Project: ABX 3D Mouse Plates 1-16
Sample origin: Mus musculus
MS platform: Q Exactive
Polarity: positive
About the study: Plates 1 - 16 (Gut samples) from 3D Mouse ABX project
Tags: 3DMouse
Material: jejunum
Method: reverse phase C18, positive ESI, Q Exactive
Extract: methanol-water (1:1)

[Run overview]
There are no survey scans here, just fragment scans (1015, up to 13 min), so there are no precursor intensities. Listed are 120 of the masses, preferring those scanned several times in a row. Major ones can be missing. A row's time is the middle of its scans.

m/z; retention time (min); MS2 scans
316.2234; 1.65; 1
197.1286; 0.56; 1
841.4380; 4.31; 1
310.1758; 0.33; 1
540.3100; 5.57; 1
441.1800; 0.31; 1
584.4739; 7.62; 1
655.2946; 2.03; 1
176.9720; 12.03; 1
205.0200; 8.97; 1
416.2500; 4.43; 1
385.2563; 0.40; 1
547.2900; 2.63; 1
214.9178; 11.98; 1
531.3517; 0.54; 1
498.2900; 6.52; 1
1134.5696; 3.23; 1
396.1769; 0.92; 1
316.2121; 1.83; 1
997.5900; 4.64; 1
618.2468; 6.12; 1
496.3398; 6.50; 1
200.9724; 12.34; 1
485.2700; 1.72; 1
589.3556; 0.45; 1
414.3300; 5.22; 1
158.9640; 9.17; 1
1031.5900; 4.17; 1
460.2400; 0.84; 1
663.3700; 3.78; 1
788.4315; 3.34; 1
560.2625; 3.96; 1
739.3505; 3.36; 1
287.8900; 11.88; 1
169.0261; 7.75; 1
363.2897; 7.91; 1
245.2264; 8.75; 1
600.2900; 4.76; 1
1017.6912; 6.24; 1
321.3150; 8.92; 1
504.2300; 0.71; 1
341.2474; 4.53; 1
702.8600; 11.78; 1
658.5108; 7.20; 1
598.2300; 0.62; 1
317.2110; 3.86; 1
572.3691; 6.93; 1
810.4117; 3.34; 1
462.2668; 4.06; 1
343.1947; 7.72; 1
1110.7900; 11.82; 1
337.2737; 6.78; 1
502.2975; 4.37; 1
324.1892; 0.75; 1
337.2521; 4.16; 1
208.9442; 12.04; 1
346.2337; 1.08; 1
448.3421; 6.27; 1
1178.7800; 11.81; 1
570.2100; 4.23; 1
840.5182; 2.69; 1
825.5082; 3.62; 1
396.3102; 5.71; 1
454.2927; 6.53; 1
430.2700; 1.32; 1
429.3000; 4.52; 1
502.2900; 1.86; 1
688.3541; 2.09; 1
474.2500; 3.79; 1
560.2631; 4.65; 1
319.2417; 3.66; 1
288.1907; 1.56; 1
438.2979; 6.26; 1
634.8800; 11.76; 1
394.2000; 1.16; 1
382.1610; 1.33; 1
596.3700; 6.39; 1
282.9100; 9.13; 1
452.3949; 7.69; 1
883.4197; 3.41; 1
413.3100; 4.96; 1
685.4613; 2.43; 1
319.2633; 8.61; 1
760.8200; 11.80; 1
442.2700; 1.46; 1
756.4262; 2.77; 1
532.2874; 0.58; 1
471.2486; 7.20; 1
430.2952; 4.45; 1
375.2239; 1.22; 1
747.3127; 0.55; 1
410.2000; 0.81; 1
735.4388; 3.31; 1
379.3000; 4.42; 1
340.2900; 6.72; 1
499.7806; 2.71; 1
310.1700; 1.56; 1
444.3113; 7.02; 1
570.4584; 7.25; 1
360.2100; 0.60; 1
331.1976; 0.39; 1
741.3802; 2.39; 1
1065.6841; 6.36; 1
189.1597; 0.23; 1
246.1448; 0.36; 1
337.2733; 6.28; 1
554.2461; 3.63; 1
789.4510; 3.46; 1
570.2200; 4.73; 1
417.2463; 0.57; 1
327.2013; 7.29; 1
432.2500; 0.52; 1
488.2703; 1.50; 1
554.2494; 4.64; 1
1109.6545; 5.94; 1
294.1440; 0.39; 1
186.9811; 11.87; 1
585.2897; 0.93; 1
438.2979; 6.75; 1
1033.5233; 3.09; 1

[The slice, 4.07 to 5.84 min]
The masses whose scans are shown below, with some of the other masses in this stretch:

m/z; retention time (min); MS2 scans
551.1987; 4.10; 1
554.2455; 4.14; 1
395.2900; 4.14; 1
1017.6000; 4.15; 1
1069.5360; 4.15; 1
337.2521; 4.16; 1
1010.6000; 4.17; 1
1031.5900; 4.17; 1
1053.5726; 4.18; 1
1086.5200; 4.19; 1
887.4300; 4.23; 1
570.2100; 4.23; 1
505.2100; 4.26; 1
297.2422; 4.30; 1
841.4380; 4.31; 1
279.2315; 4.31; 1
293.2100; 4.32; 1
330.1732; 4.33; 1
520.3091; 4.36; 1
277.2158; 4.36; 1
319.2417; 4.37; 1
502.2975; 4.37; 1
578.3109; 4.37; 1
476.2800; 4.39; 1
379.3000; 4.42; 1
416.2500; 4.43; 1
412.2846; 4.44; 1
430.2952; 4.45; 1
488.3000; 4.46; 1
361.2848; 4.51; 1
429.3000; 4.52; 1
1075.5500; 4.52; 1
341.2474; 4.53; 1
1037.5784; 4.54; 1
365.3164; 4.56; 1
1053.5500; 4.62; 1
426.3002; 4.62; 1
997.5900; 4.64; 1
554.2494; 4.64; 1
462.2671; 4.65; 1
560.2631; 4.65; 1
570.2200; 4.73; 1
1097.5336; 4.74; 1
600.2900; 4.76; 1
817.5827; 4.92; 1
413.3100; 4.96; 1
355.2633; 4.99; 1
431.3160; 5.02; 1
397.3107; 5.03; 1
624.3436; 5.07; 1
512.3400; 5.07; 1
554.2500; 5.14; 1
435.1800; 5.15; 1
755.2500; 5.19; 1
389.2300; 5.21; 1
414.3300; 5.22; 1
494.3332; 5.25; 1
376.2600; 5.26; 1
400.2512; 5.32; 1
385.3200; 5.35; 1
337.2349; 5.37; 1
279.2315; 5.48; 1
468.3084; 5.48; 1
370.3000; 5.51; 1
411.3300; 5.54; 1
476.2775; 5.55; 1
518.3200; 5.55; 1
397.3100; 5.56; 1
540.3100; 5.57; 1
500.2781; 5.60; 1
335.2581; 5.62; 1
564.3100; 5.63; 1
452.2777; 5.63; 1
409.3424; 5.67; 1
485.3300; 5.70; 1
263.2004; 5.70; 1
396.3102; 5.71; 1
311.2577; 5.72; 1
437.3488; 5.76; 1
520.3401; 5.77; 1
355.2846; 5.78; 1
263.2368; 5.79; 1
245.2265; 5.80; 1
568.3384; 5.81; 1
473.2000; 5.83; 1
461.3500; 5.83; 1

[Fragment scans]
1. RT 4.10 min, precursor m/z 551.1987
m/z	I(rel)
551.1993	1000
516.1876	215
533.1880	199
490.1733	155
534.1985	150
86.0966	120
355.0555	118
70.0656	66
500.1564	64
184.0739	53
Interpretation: Neutral losses: H2O to 533.1880. Low-mass fragments fit 86.0966 C5H12N+, 70.0656 C4H8N+. Often a marker: 70.0656 (proline immonium); isomers are possible. Tentative formulas, best first: C27H32N2NaO9+, score 0.37. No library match.

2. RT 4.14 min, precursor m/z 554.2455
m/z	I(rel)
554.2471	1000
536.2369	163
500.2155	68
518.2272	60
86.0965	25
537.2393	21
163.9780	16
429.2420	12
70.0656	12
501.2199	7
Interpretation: Neutral losses: H2O to 536.2369, 3 H2O to 500.2155. Low-mass fragments fit 86.0965 C5H12N+, 70.0656 C4H8N+. Often a marker: 86.0965 (leucine or isoleucine immonium); isomers are possible. No formula scored well. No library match.

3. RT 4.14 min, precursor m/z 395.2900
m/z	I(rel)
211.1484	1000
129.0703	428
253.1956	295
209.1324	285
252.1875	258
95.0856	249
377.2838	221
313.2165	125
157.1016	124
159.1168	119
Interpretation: Tentative composition C22H39N2O4+. A better scan would help confirm this. Estimated probability 0.63.
Fragment ions:
- m/z 313.2165 C21H29O2+
- m/z 253.1956 C19H25+
- m/z 252.1875 C19H24+•
- m/z 211.1484 C16H19+
- m/z 209.1324 C16H17+
- m/z 159.1168 C12H15+
- m/z 157.1016 C12H13+
- m/z 129.0703 C10H9+
- m/z 95.0856 C7H11+

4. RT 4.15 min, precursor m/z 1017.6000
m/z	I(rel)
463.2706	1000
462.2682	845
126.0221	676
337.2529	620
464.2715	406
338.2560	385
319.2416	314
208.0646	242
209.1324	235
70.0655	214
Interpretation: Low-mass fragments fit 70.0655 C4H8N+. Often a marker: 70.0655 (proline immonium); isomers are possible. No formula scored well. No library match.

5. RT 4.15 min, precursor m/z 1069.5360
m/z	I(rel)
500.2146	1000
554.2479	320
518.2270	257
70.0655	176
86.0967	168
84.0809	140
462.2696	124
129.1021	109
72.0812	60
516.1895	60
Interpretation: Low-mass fragments fit 86.0967 C5H12N+, 84.0809 C5H10N+, 72.0812 C4H10N+, 70.0655 C4H8N+. Often a marker: 86.0967 (leucine or isoleucine immonium), 70.0655 (proline immonium); isomers are possible. No formula scored well. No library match.

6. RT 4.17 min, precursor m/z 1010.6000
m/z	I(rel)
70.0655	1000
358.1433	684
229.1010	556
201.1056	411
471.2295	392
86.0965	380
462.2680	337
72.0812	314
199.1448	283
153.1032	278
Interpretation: Low-mass fragments fit 86.0965 C5H12N+, 72.0812 C4H10N+, 70.0655 C4H8N+. Often a marker: 86.0965 (leucine or isoleucine immonium), 70.0655 (proline immonium); isomers are possible. No formula scored well. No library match.

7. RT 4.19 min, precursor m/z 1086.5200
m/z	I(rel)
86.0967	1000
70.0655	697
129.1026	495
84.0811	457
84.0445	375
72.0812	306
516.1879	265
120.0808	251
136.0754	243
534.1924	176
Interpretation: Low-mass fragments fit 120.0808 C8H10N+, 86.0967 C5H12N+, 84.0811 C5H10N+, 84.0445 C4H6NO+, 72.0812 C4H10N+, 70.0655 C4H8N+. Often a marker: 120.0808 (phenylalanine immonium), 86.0967 (leucine or isoleucine immonium), 84.0811 (lysine or pipecolate immonium); isomers are possible. No formula scored well. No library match.

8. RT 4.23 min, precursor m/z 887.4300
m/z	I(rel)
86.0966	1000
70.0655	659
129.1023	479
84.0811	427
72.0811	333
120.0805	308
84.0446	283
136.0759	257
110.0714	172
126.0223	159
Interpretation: Low-mass fragments fit 136.0759 C8H10NO+, 120.0805 C8H10N+, 110.0714 C5H8N3+, 86.0966 C5H12N+, 84.0811 C5H10N+, 84.0446 C4H6NO+, 72.0811 C4H10N+, 70.0655 C4H8N+. Often a marker: 136.0759 (tyrosine immonium), 120.0805 (phenylalanine immonium), 110.0714 (histidine immonium); isomers are possible. No formula scored well. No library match.

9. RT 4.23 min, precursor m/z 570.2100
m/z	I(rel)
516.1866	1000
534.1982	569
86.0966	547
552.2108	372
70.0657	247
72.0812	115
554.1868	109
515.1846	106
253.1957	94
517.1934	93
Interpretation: Low-mass fragments fit 86.0966 C5H12N+, 72.0812 C4H10N+, 70.0657 C4H8N+. Often a marker: 86.0966 (leucine or isoleucine immonium), 70.0657 (proline immonium); isomers are possible. No formula scored well. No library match.

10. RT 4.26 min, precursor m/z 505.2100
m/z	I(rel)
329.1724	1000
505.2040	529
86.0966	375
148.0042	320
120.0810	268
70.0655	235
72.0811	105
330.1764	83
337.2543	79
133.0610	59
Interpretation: Low-mass fragments fit 120.0810 C8H10N+, 86.0966 C5H12N+, 72.0811 C4H10N+, 70.0655 C4H8N+. Often a marker: 120.0810 (phenylalanine immonium), 86.0966 (leucine or isoleucine immonium), 70.0655 (proline immonium); isomers are possible. No formula scored well. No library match.

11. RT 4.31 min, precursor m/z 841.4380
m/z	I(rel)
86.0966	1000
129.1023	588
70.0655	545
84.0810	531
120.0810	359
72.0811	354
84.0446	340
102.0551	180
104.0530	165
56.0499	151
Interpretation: Low-mass fragments fit 120.0810 C8H10N+, 102.0551 C4H8NO2+, 86.0966 C5H12N+, 84.0810 C5H10N+, 84.0446 C4H6NO+, 72.0811 C4H10N+, 70.0655 C4H8N+, 56.0499 C3H6N+. Often a marker: 120.0810 (phenylalanine immonium), 86.0966 (leucine or isoleucine immonium), 84.0810 (lysine or pipecolate immonium); isomers are possible. No formula scored well. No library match.

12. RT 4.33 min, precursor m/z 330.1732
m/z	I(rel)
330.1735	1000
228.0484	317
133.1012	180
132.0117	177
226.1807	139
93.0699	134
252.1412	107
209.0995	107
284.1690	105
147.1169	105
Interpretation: Tentative composition C16H28NO4S+. Estimated probability 0.75.
Possible structures for C16H27NO4S [M+H]+ (probability):
- COC(=O)CCCCCCC=CCCC1NC(C(=O)O)CS1 (in silico), p=0.11
- none of these, p=0.89
Fragment ions:
- m/z 330.1735 precursor
- m/z 284.1690 C15H26NO2S+ (loss of CH2O2)
- m/z 252.1412 C14H22NOS+ (loss of C2H6O3)
- m/z 226.1807 C13H24NO2+
- m/z 209.0995 C12H17OS+
- m/z 147.1169 C11H15+
- m/z 133.1012 C10H13+
- m/z 132.0117 C4H6NO2S+
- m/z 93.0699 C7H9+

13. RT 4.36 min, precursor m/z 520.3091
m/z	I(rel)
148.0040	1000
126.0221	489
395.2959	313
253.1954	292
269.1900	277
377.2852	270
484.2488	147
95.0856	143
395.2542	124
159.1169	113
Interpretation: Tentative composition C27H47NNaO5S+. A better scan would help confirm this. Estimated probability 0.66.
Fragment ions:
- m/z 395.2959 C22H44NaO2S+
- m/z 377.2852 C22H42NaOS+
- m/z 269.1900 C19H25O+
- m/z 159.1169 C12H15+
- m/z 126.0221 C2H8NO3S+
- m/z 95.0856 C7H11+

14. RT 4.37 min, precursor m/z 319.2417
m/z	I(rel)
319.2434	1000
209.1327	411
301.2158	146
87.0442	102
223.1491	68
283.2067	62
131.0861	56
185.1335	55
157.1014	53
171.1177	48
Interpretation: Tentative composition C24H31+. A better scan would help confirm this. Estimated probability 0.74.
Fragment ions:
- m/z 319.2434 precursor
- m/z 223.1491 C17H19+ (loss of C7H12)
- m/z 209.1327 C16H17+
- m/z 185.1335 C14H17+
- m/z 171.1177 C13H15+
- m/z 157.1014 C12H13+
- m/z 131.0861 C10H11+

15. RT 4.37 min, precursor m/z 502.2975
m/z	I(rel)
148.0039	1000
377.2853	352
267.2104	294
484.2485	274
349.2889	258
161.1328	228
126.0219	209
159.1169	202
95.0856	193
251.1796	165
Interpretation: Low-mass fragments fit 161.1328 C12H17+, 159.1169 C12H15+, 95.0856 C7H11+. No formula scored well. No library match.

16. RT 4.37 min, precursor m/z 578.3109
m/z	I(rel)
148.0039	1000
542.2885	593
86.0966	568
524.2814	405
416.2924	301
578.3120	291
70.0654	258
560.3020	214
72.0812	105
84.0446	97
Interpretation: Tentative composition C29H49NNaO7S+. A better scan would help confirm this. Estimated probability 0.71.
Fragment ions:
- m/z 578.3120 precursor
- m/z 560.3020 C29H47NNaO6S+ (loss of H2O)
- m/z 86.0966 C5H12N+
- m/z 84.0446 C4H6NO+
- m/z 72.0812 C4H10N+
- m/z 70.0654 C4H8N+

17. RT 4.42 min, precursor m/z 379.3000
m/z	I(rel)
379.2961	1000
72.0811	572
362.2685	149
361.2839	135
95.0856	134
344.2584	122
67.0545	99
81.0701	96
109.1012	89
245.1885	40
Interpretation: Low-mass fragments fit 109.1012 C8H13+, 95.0856 C7H11+, 81.0701 C6H9+, 72.0811 C4H10N+, 67.0545 C5H7+. No formula scored well. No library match.

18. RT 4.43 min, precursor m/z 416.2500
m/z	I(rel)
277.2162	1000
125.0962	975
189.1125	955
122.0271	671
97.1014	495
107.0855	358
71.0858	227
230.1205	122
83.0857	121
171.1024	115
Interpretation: Low-mass fragments fit 171.1024 C9H15O3+, 125.0962 C8H13O+, 107.0855 C8H11+, 97.1014 C7H13+, 83.0857 C6H11+, 71.0858 C5H11+. No formula scored well. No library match.

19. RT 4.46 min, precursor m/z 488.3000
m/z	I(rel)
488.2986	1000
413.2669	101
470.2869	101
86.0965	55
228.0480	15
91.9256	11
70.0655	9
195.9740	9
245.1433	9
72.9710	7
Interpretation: Likely glycocholic acid, CC(CCC(=O)NCC(=O)O)C1CCC2C3C(O)CC4CC(O)CCC4(C)C3CC(O)C12C or a close isomer (C26H43NO6, [M+Na]+). Estimated probability 0.81. Likely class: Steroids and steroid derivatives.
Fragment ions:
- m/z 488.2986 precursor
- m/z 470.2869 C26H41NNaO5+ (loss of H2O)
- m/z 413.2669 C24H38NaO4+ (loss of C2H5NO2)
- m/z 228.0480 C7H11NNaO6+
- m/z 86.0965 C5H12N+
- m/z 70.0655 C4H8N+

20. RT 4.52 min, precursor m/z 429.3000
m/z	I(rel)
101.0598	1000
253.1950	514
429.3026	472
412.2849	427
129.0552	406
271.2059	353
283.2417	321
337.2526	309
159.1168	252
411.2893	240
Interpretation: Neutral losses: H2O to 411.2893, C6H10O4 to 283.2417. Low-mass fragments fit 159.1168 C12H15+, 129.0552 C6H9O3+, 101.0598 C5H9O2+. No formula scored well. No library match.

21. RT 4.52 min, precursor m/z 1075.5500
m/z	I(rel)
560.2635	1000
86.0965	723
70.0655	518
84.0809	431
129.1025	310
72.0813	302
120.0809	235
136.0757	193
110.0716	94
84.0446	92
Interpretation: Low-mass fragments fit 136.0757 C8H10NO+, 120.0809 C8H10N+, 110.0716 C5H8N3+, 86.0965 C5H12N+, 84.0809 C5H10N+, 84.0446 C4H6NO+, 72.0813 C4H10N+, 70.0655 C4H8N+. Often a marker: 136.0757 (tyrosine immonium), 120.0809 (phenylalanine immonium), 86.0965 (leucine or isoleucine immonium); isomers are possible. No formula scored well. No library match.

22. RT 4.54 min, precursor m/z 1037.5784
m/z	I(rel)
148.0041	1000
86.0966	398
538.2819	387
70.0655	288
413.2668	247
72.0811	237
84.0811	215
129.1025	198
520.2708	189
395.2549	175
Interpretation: Low-mass fragments fit 86.0966 C5H12N+, 84.0811 C5H10N+, 72.0811 C4H10N+, 70.0655 C4H8N+. Often a marker: 86.0966 (leucine or isoleucine immonium), 84.0811 (lysine or pipecolate immonium), 70.0655 (proline immonium); isomers are possible. No formula scored well. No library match.

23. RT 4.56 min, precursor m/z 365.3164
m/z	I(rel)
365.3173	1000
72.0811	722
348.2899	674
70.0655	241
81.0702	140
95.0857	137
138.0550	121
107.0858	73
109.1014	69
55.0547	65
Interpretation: Tentatively the lipid FA 18:3;O amide of putrescine (C22H40N2O2, [M+H]+). Estimated probability 0.84.
Fragment ions:
- m/z 365.3173 precursor
- m/z 348.2899 C22H38NO2+ (loss of NH3)
- m/z 138.0550 C7H8NO2+
- m/z 109.1014 C8H13+
- m/z 107.0858 C8H11+
- m/z 95.0857 C7H11+
- m/z 81.0702 C6H9+
- m/z 72.0811 C4H10N+
- m/z 70.0655 C4H8N+
- m/z 55.0547 C4H7+

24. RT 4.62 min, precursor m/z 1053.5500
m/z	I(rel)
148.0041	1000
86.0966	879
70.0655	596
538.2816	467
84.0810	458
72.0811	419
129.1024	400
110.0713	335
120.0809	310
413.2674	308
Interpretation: Low-mass fragments fit 120.0809 C8H10N+, 110.0713 C5H8N3+, 86.0966 C5H12N+, 84.0810 C5H10N+, 72.0811 C4H10N+, 70.0655 C4H8N+. Often a marker: 120.0809 (phenylalanine immonium), 110.0713 (histidine immonium), 86.0966 (leucine or isoleucine immonium); isomers are possible. No formula scored well. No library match.

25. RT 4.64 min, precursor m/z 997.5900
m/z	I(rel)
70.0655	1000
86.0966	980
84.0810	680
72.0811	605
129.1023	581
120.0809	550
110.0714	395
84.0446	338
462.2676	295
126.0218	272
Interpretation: Low-mass fragments fit 120.0809 C8H10N+, 110.0714 C5H8N3+, 86.0966 C5H12N+, 84.0810 C5H10N+, 84.0446 C4H6NO+, 72.0811 C4H10N+, 70.0655 C4H8N+. Often a marker: 120.0809 (phenylalanine immonium), 110.0714 (histidine immonium), 86.0966 (leucine or isoleucine immonium); isomers are possible. No formula scored well. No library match.

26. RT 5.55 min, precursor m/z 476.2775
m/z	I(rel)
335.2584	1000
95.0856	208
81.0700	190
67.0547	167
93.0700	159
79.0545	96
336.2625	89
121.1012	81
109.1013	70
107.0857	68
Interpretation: Level 3: LPE 18:3 | C23H42NO7P | [M+H]+.
Fragment ions:
- m/z 335.2584 C21H35O3+
- m/z 121.1012 C9H13+
- m/z 109.1013 C8H13+
- m/z 107.0857 C8H11+
- m/z 95.0856 C7H11+
- m/z 93.0700 C7H9+
- m/z 81.0700 C6H9+
- m/z 79.0545 C6H7+
- m/z 67.0547 C5H7+

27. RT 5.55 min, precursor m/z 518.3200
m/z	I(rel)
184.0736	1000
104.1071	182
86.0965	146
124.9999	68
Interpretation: Ion formula C24H50NNaO7P+; adduct and structure open. Estimated probability 0.94. Likely class: Glycerophospholipids. Another ion of the same compound would help confirm this.
Fragment ions:
- m/z 104.1071 C5H14NO+
- m/z 86.0965 C5H12N+

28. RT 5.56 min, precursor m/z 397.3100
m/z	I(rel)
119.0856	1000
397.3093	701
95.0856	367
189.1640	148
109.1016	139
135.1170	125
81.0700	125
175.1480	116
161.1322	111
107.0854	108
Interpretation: Ion formula C27H41O2+; adduct and structure open. Estimated probability 0.99. Likely class: Steroids and steroid derivatives.
Fragment ions:
- m/z 397.3093 precursor
- m/z 189.1640 C14H21+
- m/z 175.1480 C13H19+
- m/z 161.1322 C12H17+
- m/z 135.1170 C10H15+
- m/z 119.0856 C9H11+
- m/z 109.1016 C8H13+
- m/z 107.0854 C8H11+
- m/z 95.0856 C7H11+
- m/z 81.0700 C6H9+

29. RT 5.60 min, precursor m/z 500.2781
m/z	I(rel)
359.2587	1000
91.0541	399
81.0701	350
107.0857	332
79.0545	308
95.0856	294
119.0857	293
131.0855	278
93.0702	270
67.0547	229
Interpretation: LPE 20:5, C25H42NO7P, [M+H]+; lysophosphatidylethanolamine by its class-specific fragments.
Fragment ions:
- m/z 359.2587 C23H35O3+
- m/z 131.0855 C10H11+
- m/z 119.0857 C9H11+
- m/z 107.0857 C8H11+
- m/z 95.0856 C7H11+
- m/z 93.0702 C7H9+
- m/z 91.0541 C7H7+
- m/z 81.0701 C6H9+
- m/z 79.0545 C6H7+
- m/z 67.0547 C5H7+

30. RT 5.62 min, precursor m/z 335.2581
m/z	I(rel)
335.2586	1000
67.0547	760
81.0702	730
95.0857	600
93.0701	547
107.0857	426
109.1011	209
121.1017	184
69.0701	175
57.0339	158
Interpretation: Ion formula C21H35O3+; adduct and structure open. Estimated probability 1.00.
Fragment ions:
- m/z 335.2586 precursor
- m/z 121.1017 C9H13+
- m/z 109.1011 C8H13+
- m/z 107.0857 C8H11+
- m/z 95.0857 C7H11+
- m/z 93.0701 C7H9+
- m/z 81.0702 C6H9+
- m/z 69.0701 C5H9+
- m/z 67.0547 C5H7+
- m/z 57.0339 C3H5O+

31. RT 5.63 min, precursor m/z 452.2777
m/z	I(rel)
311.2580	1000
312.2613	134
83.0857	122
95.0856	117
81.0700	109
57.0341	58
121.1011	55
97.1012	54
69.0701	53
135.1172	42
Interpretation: Fragments are those of a lysophosphatidylethanolamine. Mass fits LPE 16:1, C21H42NO7P, as [M+H]+. Double-bond position and branching are not determined.
Fragment ions:
- m/z 311.2580 C19H35O3+
- m/z 135.1172 C10H15+
- m/z 121.1011 C9H13+
- m/z 97.1012 C7H13+
- m/z 95.0856 C7H11+
- m/z 83.0857 C6H11+
- m/z 81.0700 C6H9+
- m/z 69.0701 C5H9+
- m/z 57.0341 C3H5O+

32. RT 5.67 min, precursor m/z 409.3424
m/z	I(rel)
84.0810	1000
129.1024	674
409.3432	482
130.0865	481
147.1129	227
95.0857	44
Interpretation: FA 18:2 amide of lysine, C24H44N2O3, [M+H]+ (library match). Compound class: N-acyl amide.
Fragment ions:
- m/z 409.3432 precursor
- m/z 147.1129 C6H15N2O2+
- m/z 130.0865 C6H12NO2+
- m/z 95.0857 C7H11+
- m/z 84.0810 C5H10N+

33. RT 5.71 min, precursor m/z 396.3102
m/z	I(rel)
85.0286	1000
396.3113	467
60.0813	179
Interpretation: Ion formula C23H42NO4+; adduct and structure open. Estimated probability 1.00. Likely class: Fatty Acyls.
Fragment ions:
- m/z 396.3113 precursor
- m/z 85.0286 C4H5O2+
- m/z 60.0813 C3H10N+

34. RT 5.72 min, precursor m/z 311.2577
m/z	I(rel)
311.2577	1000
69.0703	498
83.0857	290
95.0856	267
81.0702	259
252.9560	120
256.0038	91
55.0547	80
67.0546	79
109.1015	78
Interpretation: Level 4: C19H35O3+.
Fragment ions:
- m/z 311.2577 precursor
- m/z 109.1015 C8H13+
- m/z 95.0856 C7H11+
- m/z 83.0857 C6H11+
- m/z 81.0702 C6H9+
- m/z 69.0703 C5H9+
- m/z 67.0546 C5H7+
- m/z 55.0547 C4H7+

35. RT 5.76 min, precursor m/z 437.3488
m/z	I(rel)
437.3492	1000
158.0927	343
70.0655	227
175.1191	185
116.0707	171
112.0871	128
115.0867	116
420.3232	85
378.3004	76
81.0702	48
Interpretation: C24H45N4O3+; most likely C24H44N4O3 as [M+H]+. No structure assigned. Estimated probability 0.99. Likely class: Carboxylic acids and derivatives.
Fragment ions:
- m/z 437.3492 precursor
- m/z 420.3232 C24H42N3O3+ (loss of NH3)
- m/z 378.3004 C23H40NO3+ (loss of CH5N3)
- m/z 175.1191 C6H15N4O2+
- m/z 158.0927 C6H12N3O2+
- m/z 116.0707 C5H10NO2+
- m/z 115.0867 C5H11N2O+
- m/z 112.0871 C5H10N3+
- m/z 81.0702 C6H9+
- m/z 70.0655 C4H8N+

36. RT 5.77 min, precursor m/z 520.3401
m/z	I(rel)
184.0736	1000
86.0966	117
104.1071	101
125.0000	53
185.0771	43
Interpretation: LPC 18:2, C26H50NO7P, [M+H]+; lysophosphatidylcholine by its class-specific fragments.
Fragment ions:
- m/z 184.0736 C5H15NO4P+
- m/z 125.0000 C2H6O4P+
- m/z 104.1071 C5H14NO+
- m/z 86.0966 C5H12N+

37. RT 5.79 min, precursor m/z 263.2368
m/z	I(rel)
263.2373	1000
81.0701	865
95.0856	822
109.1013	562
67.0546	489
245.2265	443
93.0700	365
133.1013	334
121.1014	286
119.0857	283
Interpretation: Ion formula C18H31O+; adduct and structure open. Estimated probability 1.00. Likely class: Fatty Acyls.
Fragment ions:
- m/z 263.2373 precursor
- m/z 245.2265 C18H29+ (loss of H2O)
- m/z 133.1013 C10H13+
- m/z 121.1014 C9H13+
- m/z 119.0857 C9H11+
- m/z 109.1013 C8H13+
- m/z 95.0856 C7H11+
- m/z 93.0700 C7H9+
- m/z 81.0701 C6H9+
- m/z 67.0546 C5H7+

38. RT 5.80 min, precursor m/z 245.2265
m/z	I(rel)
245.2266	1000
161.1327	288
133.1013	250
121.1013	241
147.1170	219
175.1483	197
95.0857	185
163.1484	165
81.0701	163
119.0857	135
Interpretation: Ion formula C18H29+; adduct and structure open. Estimated probability 1.00.
Fragment ions:
- m/z 245.2266 precursor
- m/z 175.1483 C13H19+ (loss of C5H10)
- m/z 163.1484 C12H19+ (loss of C6H10)
- m/z 161.1327 C12H17+ (loss of C6H12)
- m/z 147.1170 C11H15+ (loss of C7H14)
- m/z 133.1013 C10H13+
- m/z 121.1013 C9H13+
- m/z 119.0857 C9H11+
- m/z 95.0857 C7H11+
- m/z 81.0701 C6H9+

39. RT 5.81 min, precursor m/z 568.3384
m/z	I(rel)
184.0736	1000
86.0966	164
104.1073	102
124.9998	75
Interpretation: Lipid: LPC 22:6 (C30H50NO7P, [M+H]+). The chain is known only by its carbons and double bonds.
Fragment ions:
- m/z 184.0736 C5H15NO4P+
- m/z 124.9998 C2H6O4P+
- m/z 104.1073 C5H14NO+
- m/z 86.0966 C5H12N+

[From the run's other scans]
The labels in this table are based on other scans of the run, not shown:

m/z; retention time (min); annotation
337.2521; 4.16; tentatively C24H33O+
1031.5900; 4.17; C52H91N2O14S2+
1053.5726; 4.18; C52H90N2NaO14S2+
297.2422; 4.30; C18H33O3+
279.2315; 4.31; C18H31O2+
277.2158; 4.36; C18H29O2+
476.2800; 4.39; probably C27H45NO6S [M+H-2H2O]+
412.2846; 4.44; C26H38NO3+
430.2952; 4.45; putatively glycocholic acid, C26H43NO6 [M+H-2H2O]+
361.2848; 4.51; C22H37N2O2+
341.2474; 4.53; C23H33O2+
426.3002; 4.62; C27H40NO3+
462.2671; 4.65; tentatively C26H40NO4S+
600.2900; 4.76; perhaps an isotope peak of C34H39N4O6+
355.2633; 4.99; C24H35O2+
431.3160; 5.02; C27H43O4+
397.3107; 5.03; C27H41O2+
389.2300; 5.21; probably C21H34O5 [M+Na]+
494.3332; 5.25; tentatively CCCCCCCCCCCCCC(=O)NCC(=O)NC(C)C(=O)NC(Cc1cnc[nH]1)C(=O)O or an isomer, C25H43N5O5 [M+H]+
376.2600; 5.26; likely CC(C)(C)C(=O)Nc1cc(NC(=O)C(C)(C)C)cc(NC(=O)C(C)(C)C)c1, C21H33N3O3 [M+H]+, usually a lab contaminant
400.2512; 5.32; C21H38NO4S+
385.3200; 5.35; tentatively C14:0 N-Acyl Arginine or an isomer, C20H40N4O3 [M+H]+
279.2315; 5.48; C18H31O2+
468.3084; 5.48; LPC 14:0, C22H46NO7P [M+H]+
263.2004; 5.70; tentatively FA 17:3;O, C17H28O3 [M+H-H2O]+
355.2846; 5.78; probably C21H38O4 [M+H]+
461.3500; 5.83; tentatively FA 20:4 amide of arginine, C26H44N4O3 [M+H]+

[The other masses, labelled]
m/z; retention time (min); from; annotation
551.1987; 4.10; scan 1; not assigned
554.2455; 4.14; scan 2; not assigned
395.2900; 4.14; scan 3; tentatively C22H39N2O4+
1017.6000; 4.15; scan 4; not assigned
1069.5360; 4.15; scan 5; not assigned
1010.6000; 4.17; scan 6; not assigned
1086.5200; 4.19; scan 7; not assigned
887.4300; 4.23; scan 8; not assigned
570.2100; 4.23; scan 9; not assigned
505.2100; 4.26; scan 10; not assigned
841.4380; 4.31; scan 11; not assigned
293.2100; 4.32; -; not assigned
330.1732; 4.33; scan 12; tentatively C16H28NO4S+
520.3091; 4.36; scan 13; tentatively C27H47NNaO5S+
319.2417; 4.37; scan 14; tentatively C24H31+
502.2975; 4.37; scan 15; not assigned
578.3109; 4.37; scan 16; tentatively C29H49NNaO7S+
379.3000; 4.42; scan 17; not assigned
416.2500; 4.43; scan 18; not assigned
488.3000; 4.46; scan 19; likely glycocholic acid or an isomer, C26H43NO6 [M+Na]+
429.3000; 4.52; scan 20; not assigned
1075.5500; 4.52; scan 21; not assigned
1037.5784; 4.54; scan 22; not assigned
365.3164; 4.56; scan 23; tentatively FA 18:3;O amide of putrescine, C22H40N2O2 [M+H]+
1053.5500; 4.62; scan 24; not assigned
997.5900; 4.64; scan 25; not assigned
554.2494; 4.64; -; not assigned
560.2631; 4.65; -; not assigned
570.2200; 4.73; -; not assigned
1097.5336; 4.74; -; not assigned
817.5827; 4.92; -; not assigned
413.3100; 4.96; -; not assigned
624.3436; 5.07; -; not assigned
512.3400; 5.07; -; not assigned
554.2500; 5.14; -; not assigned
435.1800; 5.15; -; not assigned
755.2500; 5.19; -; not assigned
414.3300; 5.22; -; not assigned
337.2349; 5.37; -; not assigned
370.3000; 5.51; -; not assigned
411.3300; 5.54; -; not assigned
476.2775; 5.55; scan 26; LPE 18:3, C23H42NO7P [M+H]+
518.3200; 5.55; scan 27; probably C24H50NNaO7P+
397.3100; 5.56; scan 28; C27H41O2+
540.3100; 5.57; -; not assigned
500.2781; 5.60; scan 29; LPE 20:5, C25H42NO7P [M+H]+
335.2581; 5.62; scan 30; C21H35O3+
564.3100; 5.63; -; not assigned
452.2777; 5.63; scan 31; LPE 16:1, C21H42NO7P [M+H]+
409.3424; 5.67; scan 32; putatively FA 18:2 amide of lysine, C24H44N2O3 [M+H]+
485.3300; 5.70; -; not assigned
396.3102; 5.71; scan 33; C23H42NO4+
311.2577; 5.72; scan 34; C19H35O3+
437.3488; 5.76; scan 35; probably C24H44N4O3 [M+H]+
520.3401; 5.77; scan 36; LPC 18:2, C26H50NO7P [M+H]+
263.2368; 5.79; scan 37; C18H31O+
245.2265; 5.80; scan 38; C18H29+
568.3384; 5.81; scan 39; LPC 22:6, C30H50NO7P [M+H]+
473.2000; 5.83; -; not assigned